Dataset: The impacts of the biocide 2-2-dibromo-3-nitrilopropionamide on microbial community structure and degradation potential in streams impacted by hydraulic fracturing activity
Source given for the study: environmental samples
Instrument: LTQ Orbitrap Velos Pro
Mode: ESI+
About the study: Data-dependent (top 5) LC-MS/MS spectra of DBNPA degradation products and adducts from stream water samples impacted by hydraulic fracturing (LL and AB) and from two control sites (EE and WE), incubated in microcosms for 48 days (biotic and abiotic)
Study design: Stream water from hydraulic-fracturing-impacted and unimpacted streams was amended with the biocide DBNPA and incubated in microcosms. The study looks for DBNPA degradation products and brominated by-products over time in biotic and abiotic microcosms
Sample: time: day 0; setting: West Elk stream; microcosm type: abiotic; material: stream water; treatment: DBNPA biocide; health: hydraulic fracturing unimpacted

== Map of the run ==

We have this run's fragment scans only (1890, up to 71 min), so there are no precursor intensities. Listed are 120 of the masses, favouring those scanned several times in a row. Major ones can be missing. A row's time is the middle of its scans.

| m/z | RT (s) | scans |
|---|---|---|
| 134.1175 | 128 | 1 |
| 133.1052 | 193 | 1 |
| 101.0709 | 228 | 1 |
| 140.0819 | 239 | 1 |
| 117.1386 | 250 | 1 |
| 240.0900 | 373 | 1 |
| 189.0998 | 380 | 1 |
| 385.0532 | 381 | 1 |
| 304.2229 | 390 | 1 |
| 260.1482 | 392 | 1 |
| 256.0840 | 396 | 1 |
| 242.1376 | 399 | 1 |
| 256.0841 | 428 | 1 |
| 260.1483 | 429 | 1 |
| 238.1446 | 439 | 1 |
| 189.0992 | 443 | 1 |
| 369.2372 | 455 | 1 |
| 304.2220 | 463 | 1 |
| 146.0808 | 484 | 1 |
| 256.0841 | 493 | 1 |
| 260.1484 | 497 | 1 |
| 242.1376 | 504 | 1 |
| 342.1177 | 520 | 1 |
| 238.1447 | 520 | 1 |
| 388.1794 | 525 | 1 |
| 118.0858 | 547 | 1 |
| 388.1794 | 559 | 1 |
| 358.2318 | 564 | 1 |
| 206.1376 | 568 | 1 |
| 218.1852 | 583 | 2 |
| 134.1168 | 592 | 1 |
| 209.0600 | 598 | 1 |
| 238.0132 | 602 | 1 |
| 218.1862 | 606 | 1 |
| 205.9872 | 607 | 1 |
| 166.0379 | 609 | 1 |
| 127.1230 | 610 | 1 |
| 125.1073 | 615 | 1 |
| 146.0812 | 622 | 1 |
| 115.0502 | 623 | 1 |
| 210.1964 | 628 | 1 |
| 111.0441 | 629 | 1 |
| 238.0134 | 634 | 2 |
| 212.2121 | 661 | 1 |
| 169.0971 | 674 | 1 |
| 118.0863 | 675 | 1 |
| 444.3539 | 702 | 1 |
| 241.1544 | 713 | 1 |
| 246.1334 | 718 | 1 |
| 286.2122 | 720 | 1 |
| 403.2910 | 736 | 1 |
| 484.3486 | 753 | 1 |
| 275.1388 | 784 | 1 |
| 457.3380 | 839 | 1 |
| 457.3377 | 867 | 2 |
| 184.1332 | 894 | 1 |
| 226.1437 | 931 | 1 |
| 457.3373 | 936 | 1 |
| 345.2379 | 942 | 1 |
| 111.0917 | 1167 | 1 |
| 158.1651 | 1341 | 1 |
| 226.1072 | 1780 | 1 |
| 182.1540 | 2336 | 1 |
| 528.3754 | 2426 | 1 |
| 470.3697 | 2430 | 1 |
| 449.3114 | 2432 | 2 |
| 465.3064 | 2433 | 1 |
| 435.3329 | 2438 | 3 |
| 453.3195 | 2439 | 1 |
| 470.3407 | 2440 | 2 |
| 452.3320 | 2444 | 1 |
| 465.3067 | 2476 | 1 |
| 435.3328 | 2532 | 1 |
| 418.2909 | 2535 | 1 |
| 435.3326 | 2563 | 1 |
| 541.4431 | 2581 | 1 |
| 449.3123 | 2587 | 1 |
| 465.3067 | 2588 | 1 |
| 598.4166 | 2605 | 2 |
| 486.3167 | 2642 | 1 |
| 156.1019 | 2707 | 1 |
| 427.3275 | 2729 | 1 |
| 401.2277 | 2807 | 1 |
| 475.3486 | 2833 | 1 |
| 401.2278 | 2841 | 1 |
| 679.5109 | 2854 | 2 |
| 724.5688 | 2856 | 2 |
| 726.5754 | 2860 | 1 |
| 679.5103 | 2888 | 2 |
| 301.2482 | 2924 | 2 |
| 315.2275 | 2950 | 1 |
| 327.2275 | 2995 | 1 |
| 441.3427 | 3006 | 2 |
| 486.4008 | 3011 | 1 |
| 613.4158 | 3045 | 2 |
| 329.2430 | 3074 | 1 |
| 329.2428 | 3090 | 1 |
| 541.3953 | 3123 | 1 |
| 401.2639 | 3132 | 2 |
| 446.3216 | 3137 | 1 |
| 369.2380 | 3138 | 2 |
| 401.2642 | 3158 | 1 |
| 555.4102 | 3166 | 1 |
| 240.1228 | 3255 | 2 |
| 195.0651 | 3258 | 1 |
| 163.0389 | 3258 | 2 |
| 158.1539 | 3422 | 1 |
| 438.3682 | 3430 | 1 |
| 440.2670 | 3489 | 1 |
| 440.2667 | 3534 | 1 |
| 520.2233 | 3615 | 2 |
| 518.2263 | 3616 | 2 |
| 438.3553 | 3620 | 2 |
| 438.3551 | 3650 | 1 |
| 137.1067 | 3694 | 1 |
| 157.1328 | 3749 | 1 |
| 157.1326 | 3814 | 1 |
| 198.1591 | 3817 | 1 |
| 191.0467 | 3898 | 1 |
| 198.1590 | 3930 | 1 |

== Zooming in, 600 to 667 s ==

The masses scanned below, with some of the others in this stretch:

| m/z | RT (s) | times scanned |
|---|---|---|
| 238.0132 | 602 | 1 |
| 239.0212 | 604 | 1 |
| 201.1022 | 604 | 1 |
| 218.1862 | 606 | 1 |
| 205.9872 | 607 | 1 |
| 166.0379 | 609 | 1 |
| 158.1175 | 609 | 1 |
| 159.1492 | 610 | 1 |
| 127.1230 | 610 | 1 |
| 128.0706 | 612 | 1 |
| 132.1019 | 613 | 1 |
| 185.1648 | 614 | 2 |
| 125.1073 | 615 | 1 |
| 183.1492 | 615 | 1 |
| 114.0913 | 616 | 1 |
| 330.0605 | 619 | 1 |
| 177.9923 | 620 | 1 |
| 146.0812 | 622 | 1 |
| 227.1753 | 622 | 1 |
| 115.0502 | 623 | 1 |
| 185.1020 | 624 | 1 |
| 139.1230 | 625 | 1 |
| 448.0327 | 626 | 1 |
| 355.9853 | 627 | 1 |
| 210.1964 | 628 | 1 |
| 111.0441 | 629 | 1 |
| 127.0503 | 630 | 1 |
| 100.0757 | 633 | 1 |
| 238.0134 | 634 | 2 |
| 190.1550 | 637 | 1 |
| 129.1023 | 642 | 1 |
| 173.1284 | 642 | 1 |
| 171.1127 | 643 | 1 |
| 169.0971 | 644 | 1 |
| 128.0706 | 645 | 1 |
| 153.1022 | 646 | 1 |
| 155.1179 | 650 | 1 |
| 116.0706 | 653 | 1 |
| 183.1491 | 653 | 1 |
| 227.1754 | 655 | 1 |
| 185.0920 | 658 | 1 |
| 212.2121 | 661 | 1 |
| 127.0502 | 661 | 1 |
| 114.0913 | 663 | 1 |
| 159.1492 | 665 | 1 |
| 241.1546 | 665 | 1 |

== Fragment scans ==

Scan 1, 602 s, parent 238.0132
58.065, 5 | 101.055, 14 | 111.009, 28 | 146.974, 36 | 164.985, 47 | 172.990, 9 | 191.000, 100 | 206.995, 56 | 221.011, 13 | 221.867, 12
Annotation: Probably not a sample metabolite as such: iron adduct ion, FeC6H14O6+. Confidence 0.65.

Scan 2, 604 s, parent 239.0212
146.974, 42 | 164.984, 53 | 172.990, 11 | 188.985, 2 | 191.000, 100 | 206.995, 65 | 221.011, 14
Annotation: Probably not a sample metabolite as such: iron adduct ion, FeC6H15O6+. Confidence 0.93.

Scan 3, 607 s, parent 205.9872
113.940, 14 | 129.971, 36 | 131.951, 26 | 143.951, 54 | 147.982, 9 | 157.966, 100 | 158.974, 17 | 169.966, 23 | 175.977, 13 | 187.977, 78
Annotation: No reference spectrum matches. Formula: undetermined. Precursor loses H2O to 187.977, CH2O to 175.977, 2 H2O to 169.966.

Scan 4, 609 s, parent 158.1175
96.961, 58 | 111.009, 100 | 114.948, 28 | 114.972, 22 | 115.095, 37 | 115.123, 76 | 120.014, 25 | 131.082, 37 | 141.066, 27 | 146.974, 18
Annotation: Ion formula probably C8H16NO2+. Much of the strong signal is not assigned to this ion.

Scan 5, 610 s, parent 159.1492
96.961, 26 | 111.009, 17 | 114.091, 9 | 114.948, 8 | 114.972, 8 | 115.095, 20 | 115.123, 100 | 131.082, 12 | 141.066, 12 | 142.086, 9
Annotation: Ion C8H19N2O+, likely [M+H]+ of C8H18N2O; structure open. Confidence 0.79.
Peak assignments: 115.123: C6H15N2+ (loss of C2H4O); 114.091: C6H12NO+ (loss of C2H7N)

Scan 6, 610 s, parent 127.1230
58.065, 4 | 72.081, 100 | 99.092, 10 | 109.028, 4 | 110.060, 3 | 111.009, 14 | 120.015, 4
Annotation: Ion C7H15N2+, likely [M+H]+ of C7H14N2; structure open. Confidence 0.94.
Peak assignments: 99.092: C5H11N2+ (loss of C2H4); 72.081: C4H10N+ (loss of C3H5N)

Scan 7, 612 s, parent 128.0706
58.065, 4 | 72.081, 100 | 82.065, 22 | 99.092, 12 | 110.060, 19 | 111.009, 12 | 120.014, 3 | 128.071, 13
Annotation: Ion C6H10NO2+, likely [M+H]+ of C6H9NO2; structure open. Confidence 0.89.
Ranked candidates for C6H9NO2 [M+H]+: 5-methyl-3,4-dihydro-2H-1,4-oxazepin-7-one, CC1=CC(=O)OCCN1, p=0.16; 5-hydroxy-1-azabicyclo[2.2.1]heptan-3-one, O=C1CN2CC(O)C1C2, p=0.13; 8-oxa-3-azabicyclo[5.1.0]octan-2-one, O=C1NCCCC2OC12, p=0.10; other, p=0.61
Peak assignments: 128.071: precursor; 110.060: C6H8NO+ (loss of H2O); 82.065: C5H8N+ (loss of CH2O2); 72.081: C4H10N+ (loss of C2O2)

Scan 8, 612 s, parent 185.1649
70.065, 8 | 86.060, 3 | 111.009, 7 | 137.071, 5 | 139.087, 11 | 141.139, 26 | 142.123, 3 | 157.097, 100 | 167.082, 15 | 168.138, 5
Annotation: Ion formula probably C10H21N2O+. This spectrum alone may not be enough to confirm it. Much of the strong signal is not assigned to this ion.

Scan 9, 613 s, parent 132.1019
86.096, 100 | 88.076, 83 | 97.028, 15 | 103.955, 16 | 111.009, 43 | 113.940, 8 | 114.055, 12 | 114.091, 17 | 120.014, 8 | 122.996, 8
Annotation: Ion C6H14NO2+, likely [M+H]+ of C6H13NO2; structure open. Confidence 0.95.
Peak assignments: 114.091: C6H12NO+ (loss of H2O); 88.076: C4H10NO+ (loss of C2H4O); 86.096: C5H12N+ (loss of CH2O2)

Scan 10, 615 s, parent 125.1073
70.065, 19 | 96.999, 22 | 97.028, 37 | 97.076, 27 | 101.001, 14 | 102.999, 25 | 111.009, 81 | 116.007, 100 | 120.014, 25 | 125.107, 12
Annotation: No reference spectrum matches. Formula: undetermined. Precursor loses C2H4 to 97.076. By mass alone: 97.076 C5H9N2+, 70.065 C4H8N+. Often a marker: 70.065 (proline immonium); isomers are possible.

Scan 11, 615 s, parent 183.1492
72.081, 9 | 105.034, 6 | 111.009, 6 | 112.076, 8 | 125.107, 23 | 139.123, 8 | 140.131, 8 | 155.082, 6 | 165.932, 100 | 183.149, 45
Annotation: Ion formula probably C10H19N2O+. This ion alone may not settle the call. Much of the strong signal is not assigned to this ion.

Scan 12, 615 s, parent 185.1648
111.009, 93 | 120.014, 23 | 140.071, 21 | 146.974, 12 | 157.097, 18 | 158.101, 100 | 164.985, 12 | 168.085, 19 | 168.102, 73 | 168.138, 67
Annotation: Ion formula probably C10H21N2O+. Much of the strong signal is not assigned to this ion.

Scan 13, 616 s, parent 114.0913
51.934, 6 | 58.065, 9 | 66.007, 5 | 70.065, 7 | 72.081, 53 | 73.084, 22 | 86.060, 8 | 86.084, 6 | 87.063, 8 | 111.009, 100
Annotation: Ion C6H12NO+, likely [M+H]+ of C6H11NO; structure open. Much of the strong signal is not assigned to this ion.

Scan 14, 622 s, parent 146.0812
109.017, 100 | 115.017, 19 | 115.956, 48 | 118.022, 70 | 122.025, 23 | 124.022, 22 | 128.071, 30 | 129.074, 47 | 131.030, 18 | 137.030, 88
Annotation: Ion C6H12NO3+, likely [M+H]+ of C6H11NO3; structure open. Much of the strong signal is not assigned to this ion.

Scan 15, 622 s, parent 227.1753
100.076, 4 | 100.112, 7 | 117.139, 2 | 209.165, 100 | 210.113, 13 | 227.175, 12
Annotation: Ion formula C12H23N2O2+; adduct and structure open. Confidence 0.99.
Peak assignments: 227.175: precursor; 209.165: C12H21N2O+ (loss of H2O); 100.112: C6H14N+

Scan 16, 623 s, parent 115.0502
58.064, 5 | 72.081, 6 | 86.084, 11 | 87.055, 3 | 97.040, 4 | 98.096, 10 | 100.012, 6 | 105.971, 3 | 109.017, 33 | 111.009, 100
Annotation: Ion C4H7N2O2+, likely [M+H]+ of C4H6N2O2; structure open. Much of the strong signal is not assigned to this ion.

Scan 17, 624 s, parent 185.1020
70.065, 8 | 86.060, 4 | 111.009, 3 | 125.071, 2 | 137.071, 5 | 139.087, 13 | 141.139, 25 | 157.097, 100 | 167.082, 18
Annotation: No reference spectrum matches. Formula: undetermined. By mass alone: 70.065 C4H8N+.

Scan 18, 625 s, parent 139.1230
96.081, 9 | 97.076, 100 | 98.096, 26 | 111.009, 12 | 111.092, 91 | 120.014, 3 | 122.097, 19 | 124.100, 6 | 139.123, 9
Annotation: Ion formula C8H15N2+; adduct and structure open. Confidence 1.00.
Peak assignments: 139.123: precursor; 122.097: C8H12N+ (loss of NH3); 111.092: C6H11N2+ (loss of C2H4); 98.096: C6H12N+ (loss of C2H3N); 97.076: C5H9N2+ (loss of C3H6); 96.081: C6H10N+ (loss of C2H5N)

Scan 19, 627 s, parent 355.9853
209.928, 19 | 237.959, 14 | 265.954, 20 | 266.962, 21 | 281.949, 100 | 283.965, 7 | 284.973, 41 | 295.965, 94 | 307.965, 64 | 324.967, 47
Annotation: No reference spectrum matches. Formula: undetermined. Precursor loses C2H4O2 to 295.965, C6H10O4 to 209.928.

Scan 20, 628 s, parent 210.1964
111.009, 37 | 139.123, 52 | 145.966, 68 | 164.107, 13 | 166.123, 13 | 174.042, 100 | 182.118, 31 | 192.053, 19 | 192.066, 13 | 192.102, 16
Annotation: Ion formula probably C12H24N3+. This spectrum alone may not be enough to confirm it. Much of the strong signal is not assigned to this ion.

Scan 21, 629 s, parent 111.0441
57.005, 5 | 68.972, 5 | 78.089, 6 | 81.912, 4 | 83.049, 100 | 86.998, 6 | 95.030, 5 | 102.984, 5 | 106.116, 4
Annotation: Ion formula C6H7O2+; adduct and structure open. Confidence 0.91.
Ranked candidates for C6H6O2 [M+H]+: 5-Methylfurfural, Cc1ccc(C=O)o1, p=0.19; Resorcinol, Oc1cccc(O)c1, p=0.08; Hydroquinone, Oc1ccc(O)cc1, p=0.07; other, p=0.66
Peak assignments: 83.049: C5H7O+ (loss of CO)

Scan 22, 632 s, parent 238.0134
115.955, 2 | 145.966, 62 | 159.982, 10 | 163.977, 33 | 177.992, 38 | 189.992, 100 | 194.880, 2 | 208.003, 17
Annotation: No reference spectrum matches. Formula: undetermined. Precursor loses CH2O to 208.003, C2H4O2 to 177.992.

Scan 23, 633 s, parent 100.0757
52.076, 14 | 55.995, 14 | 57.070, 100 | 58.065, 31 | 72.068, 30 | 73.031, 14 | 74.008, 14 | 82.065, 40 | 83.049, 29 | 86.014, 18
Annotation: Ion C5H10NO+, likely [M+H]+ of C5H9NO; structure open. Confidence 0.91.
Peak assignments: 83.049: C5H7O+ (loss of NH3); 82.065: C5H8N+ (loss of H2O); 58.065: C3H8N+ (loss of C2H2O); 57.070: C4H9+ (loss of HNCO)

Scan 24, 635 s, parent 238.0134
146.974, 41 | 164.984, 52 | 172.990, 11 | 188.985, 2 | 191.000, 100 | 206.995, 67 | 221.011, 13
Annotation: Probably not a sample metabolite as such: iron adduct ion, FeC6H14O6+. Confidence 0.65.

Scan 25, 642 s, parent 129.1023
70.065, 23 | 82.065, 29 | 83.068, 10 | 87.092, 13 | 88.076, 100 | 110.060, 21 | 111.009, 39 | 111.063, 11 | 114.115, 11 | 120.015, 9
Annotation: Ion formula C6H13N2O+; adduct and structure open. Confidence 0.92.
Peak assignments: 88.076: C4H10NO+ (loss of C2H3N); 87.092: C4H11N2+ (loss of C2H2O); 82.065: C5H8N+ (loss of CH5NO); 70.065: C4H8N+ (loss of C2H5NO)

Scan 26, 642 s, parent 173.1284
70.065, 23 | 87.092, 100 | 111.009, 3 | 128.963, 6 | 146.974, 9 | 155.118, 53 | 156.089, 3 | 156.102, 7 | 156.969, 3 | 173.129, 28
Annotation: Ion C8H17N2O2+, likely [M+H]+ of C8H16N2O2; structure open. Confidence 0.90.
Peak assignments: 173.129: precursor; 156.102: C8H14NO2+ (loss of NH3); 155.118: C8H15N2O+ (loss of H2O); 87.092: C4H11N2+ (loss of C4H6O2); 70.065: C4H8N+

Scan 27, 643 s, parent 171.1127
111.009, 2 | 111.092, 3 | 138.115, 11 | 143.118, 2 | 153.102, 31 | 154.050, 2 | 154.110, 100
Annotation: Ion formula C8H15N2O2+; adduct and structure open. Confidence 0.97.
Peak assignments: 153.102: C8H13N2O+ (loss of H2O)

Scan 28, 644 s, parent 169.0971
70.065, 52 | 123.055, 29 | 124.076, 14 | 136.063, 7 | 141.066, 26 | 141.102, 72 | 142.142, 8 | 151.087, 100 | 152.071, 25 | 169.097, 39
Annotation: [M+H]+ of C8H12N2O2; a weak lead is Cyclo(-Ala-Pro), CC1N=C(O)C2CCCN2C1=O or something close to it. Confidence 0.51.
Ranked candidates for C8H12N2O2 [M+H]+: Cyclo(-Ala-Pro), CC1N=C(O)C2CCCN2C1=O, p=0.34; other, p=0.66
Peak assignments: 169.097: precursor; 152.071: C8H10NO2+ (loss of NH3); 151.087: C8H11N2O+ (loss of H2O); 141.102: C7H13N2O+ (loss of CO); 141.066: C6H9N2O2+ (loss of C2H4); 124.076: C7H10NO+ (loss of CH3NO); 123.055: C6H7N2O+ (loss of C2H6O); 70.065: C4H8N+ (loss of C4H5NO2)

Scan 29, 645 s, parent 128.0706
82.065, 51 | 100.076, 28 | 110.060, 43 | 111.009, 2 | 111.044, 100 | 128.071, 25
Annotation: Ion formula C6H10NO2+; adduct and structure open. Confidence 1.00.
Peak assignments: 128.071: precursor; 111.044: C6H7O2+ (loss of NH3); 110.060: C6H8NO+ (loss of H2O); 100.076: C5H10NO+ (loss of CO); 82.065: C5H8N+ (loss of CH2O2)

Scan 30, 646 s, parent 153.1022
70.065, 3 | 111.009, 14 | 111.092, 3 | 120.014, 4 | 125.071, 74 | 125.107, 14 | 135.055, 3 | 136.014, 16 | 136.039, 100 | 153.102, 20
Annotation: Ion formula C8H13N2O+; adduct and structure open. This ion alone may not settle the call. Much of the strong signal is not assigned to this ion.

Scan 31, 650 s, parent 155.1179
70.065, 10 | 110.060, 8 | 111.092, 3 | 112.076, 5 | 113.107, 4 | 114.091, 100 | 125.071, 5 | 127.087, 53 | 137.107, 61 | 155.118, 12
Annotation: Ion formula C8H15N2O+; adduct and structure open. Confidence 0.98.
Peak assignments: 155.118: precursor; 137.107: C8H13N2+ (loss of H2O); 127.087: C6H11N2O+ (loss of C2H4); 125.071: C6H9N2O+ (loss of C2H6); 114.091: C6H12NO+ (loss of C2H3N); 112.076: C6H10NO+ (loss of C2H5N); 110.060: C6H8NO+ (loss of C2H7N); 70.065: C4H8N+ (loss of C4H7NO)

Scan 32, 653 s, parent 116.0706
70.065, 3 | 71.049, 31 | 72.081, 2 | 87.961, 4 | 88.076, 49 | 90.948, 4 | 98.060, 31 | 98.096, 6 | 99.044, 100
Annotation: Ion formula C5H10NO2+; adduct and structure open. Confidence 0.99.
Peak assignments: 99.044: C5H7O2+ (loss of NH3); 98.060: C5H8NO+ (loss of H2O); 88.076: C4H10NO+ (loss of CO); 71.049: C4H7O+ (loss of CH3NO)

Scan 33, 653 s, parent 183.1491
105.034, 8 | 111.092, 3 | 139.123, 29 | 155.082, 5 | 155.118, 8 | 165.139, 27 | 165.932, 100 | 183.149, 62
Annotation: Ion formula probably C10H19N2O+. This ion alone may not settle the call.

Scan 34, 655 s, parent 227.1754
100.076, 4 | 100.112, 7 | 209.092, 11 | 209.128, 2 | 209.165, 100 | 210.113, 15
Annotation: Ion C12H23N2O2+, likely [M+H]+ of C12H22N2O2; structure open. Confidence 0.78.
Ranked candidates for C12H22N2O2 [M+H]+: 1,8-diazacyclotetradecane-2,7-dione, O=C1CCCCC(=O)NCCCCCCN1, p=0.12; other, p=0.88
Peak assignments: 209.165: C12H21N2O+ (loss of H2O); 100.112: C6H14N+; 100.076: C5H10NO+

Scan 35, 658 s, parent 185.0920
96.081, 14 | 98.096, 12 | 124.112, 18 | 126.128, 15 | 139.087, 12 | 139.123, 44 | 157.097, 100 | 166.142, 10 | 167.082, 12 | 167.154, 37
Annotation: Ion C8H13N2O3+, likely [M+H]+ of C8H12N2O3; structure open. Confidence 0.98. Likely class: Carboxylic acids and derivatives.
Peak assignments: 167.082: C8H11N2O2+ (loss of H2O); 157.097: C7H13N2O2+ (loss of CO); 139.087: C7H11N2O+ (loss of CH2O2); 98.096: C6H12N+ (loss of C2HNO3); 96.081: C6H10N+ (loss of C2H3NO3)

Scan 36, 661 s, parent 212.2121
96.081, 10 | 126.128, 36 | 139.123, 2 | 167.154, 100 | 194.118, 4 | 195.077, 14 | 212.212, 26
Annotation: Ion C12H26N3+, likely [M+H]+ of C12H25N3; structure open. Confidence 0.96.
Peak assignments: 212.212: precursor; 167.154: C10H19N2+ (loss of C2H7N); 126.128: C8H16N+ (loss of C4H10N2); 96.081: C6H10N+

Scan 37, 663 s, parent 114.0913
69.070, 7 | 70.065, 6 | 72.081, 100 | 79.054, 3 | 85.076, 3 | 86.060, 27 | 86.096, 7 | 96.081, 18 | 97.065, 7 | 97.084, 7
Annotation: Ion formula C6H12NO+; adduct and structure open. Confidence 1.00.
Peak assignments: 97.065: C6H9O+ (loss of NH3); 96.081: C6H10N+ (loss of H2O); 86.096: C5H12N+ (loss of CO); 86.060: C4H8NO+ (loss of C2H4); 72.081: C4H10N+ (loss of C2H2O); 70.065: C4H8N+ (loss of C2H4O); 69.070: C5H9+ (loss of CH3NO)

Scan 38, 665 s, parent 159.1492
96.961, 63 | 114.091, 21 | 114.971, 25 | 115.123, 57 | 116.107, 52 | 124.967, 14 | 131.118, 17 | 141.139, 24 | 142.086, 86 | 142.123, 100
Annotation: Ion C8H19N2O+, likely [M+H]+ of C8H18N2O; structure open. This scan alone may not settle the call. Confidence 0.82.
Peak assignments: 142.123: C8H16NO+ (loss of NH3); 141.139: C8H17N2+ (loss of H2O); 131.118: C6H15N2O+ (loss of C2H4); 116.107: C6H14NO+ (loss of C2H5N); 115.123: C6H15N2+ (loss of C2H4O); 114.091: C6H12NO+ (loss of C2H7N)

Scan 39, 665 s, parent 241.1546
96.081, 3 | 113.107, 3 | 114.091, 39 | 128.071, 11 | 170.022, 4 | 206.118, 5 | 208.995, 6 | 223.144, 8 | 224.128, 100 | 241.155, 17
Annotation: Ion formula C12H21N2O3+; adduct and structure open. Confidence 0.99.
Peak assignments: 241.155: precursor; 224.128: C12H18NO3+ (loss of NH3); 223.144: C12H19N2O2+ (loss of H2O); 206.118: C12H16NO2+ (loss of H2O + NH3); 128.071: C6H10NO2+; 114.091: C6H12NO+

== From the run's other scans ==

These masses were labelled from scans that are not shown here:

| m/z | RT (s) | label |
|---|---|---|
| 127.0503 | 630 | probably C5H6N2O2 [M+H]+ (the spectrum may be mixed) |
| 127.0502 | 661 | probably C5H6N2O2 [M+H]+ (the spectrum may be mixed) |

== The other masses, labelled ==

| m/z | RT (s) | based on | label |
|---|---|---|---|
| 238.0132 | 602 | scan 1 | probably an iron adduct ion |
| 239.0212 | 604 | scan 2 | probably an iron adduct ion |
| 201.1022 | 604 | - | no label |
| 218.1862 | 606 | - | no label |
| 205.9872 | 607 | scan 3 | no label |
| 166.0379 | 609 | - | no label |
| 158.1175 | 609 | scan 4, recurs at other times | tentatively C8H16NO2+ (the spectrum may be mixed) (perhaps background, or a peak's tail) |
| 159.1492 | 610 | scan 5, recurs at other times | probably C8H18N2O [M+H]+ (perhaps background, or a peak's tail) |
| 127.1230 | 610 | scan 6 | probably C7H14N2 [M+H]+ |
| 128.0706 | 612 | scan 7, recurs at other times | probably C6H9NO2 [M+H]+ (perhaps background, or a peak's tail) |
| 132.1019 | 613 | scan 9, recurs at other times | probably C6H13NO2 [M+H]+ (perhaps background, or a peak's tail) |
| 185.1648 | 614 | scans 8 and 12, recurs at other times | tentatively C10H21N2O+ (the spectrum may be mixed) (perhaps background, or a peak's tail) |
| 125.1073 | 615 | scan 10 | no label |
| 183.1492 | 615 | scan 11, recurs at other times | tentatively C10H19N2O+ (the spectrum may be mixed) (perhaps background, or a peak's tail) |
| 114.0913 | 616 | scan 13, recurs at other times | probably C6H11NO [M+H]+ (the spectrum may be mixed) (perhaps background, or a peak's tail) |
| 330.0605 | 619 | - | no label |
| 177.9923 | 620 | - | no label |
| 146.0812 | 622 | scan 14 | probably C6H11NO3 [M+H]+ (the spectrum may be mixed) |
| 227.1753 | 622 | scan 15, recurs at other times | C12H23N2O2+ (perhaps background, or a peak's tail) |
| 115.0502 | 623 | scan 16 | probably C4H6N2O2 [M+H]+ (the spectrum may be mixed) |
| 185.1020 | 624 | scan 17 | no label |
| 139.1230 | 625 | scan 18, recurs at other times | C8H15N2+ (perhaps background, or a peak's tail) |
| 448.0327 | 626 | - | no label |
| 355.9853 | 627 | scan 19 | no label |
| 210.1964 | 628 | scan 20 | tentatively C12H24N3+ (the spectrum may be mixed) |
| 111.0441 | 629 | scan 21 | C6H7O2+ |
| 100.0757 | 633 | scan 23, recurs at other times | probably C5H9NO [M+H]+ (perhaps background, or a peak's tail) |
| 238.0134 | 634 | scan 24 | probably an iron adduct ion |
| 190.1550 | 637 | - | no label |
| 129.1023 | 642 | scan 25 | C6H13N2O+ |
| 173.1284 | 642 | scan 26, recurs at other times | probably C8H16N2O2 [M+H]+ (perhaps background, or a peak's tail) |
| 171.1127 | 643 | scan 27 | C8H15N2O2+ |
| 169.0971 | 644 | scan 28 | tentatively Cyclo(-Ala-Pro) or an isomer, C8H12N2O2 [M+H]+ |
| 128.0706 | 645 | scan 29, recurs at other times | C6H10NO2+ (perhaps background, or a peak's tail) |
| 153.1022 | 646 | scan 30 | probably C8H13N2O+ (the spectrum may be mixed) |
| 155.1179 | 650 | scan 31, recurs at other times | C8H15N2O+ (perhaps background, or a peak's tail) |
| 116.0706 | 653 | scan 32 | C5H10NO2+ |
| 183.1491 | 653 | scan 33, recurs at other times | tentatively C10H19N2O+ (perhaps background, or a peak's tail) |
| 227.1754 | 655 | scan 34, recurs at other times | probably C12H22N2O2 [M+H]+ (perhaps background, or a peak's tail) |
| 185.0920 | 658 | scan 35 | probably C8H12N2O3 [M+H]+ |
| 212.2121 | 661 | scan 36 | probably C12H25N3 [M+H]+ |
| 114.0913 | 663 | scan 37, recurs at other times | C6H12NO+ (perhaps background, or a peak's tail) |
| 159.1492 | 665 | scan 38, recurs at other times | probably C8H18N2O [M+H]+ (perhaps background, or a peak's tail) |
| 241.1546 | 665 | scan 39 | C12H21N2O3+ |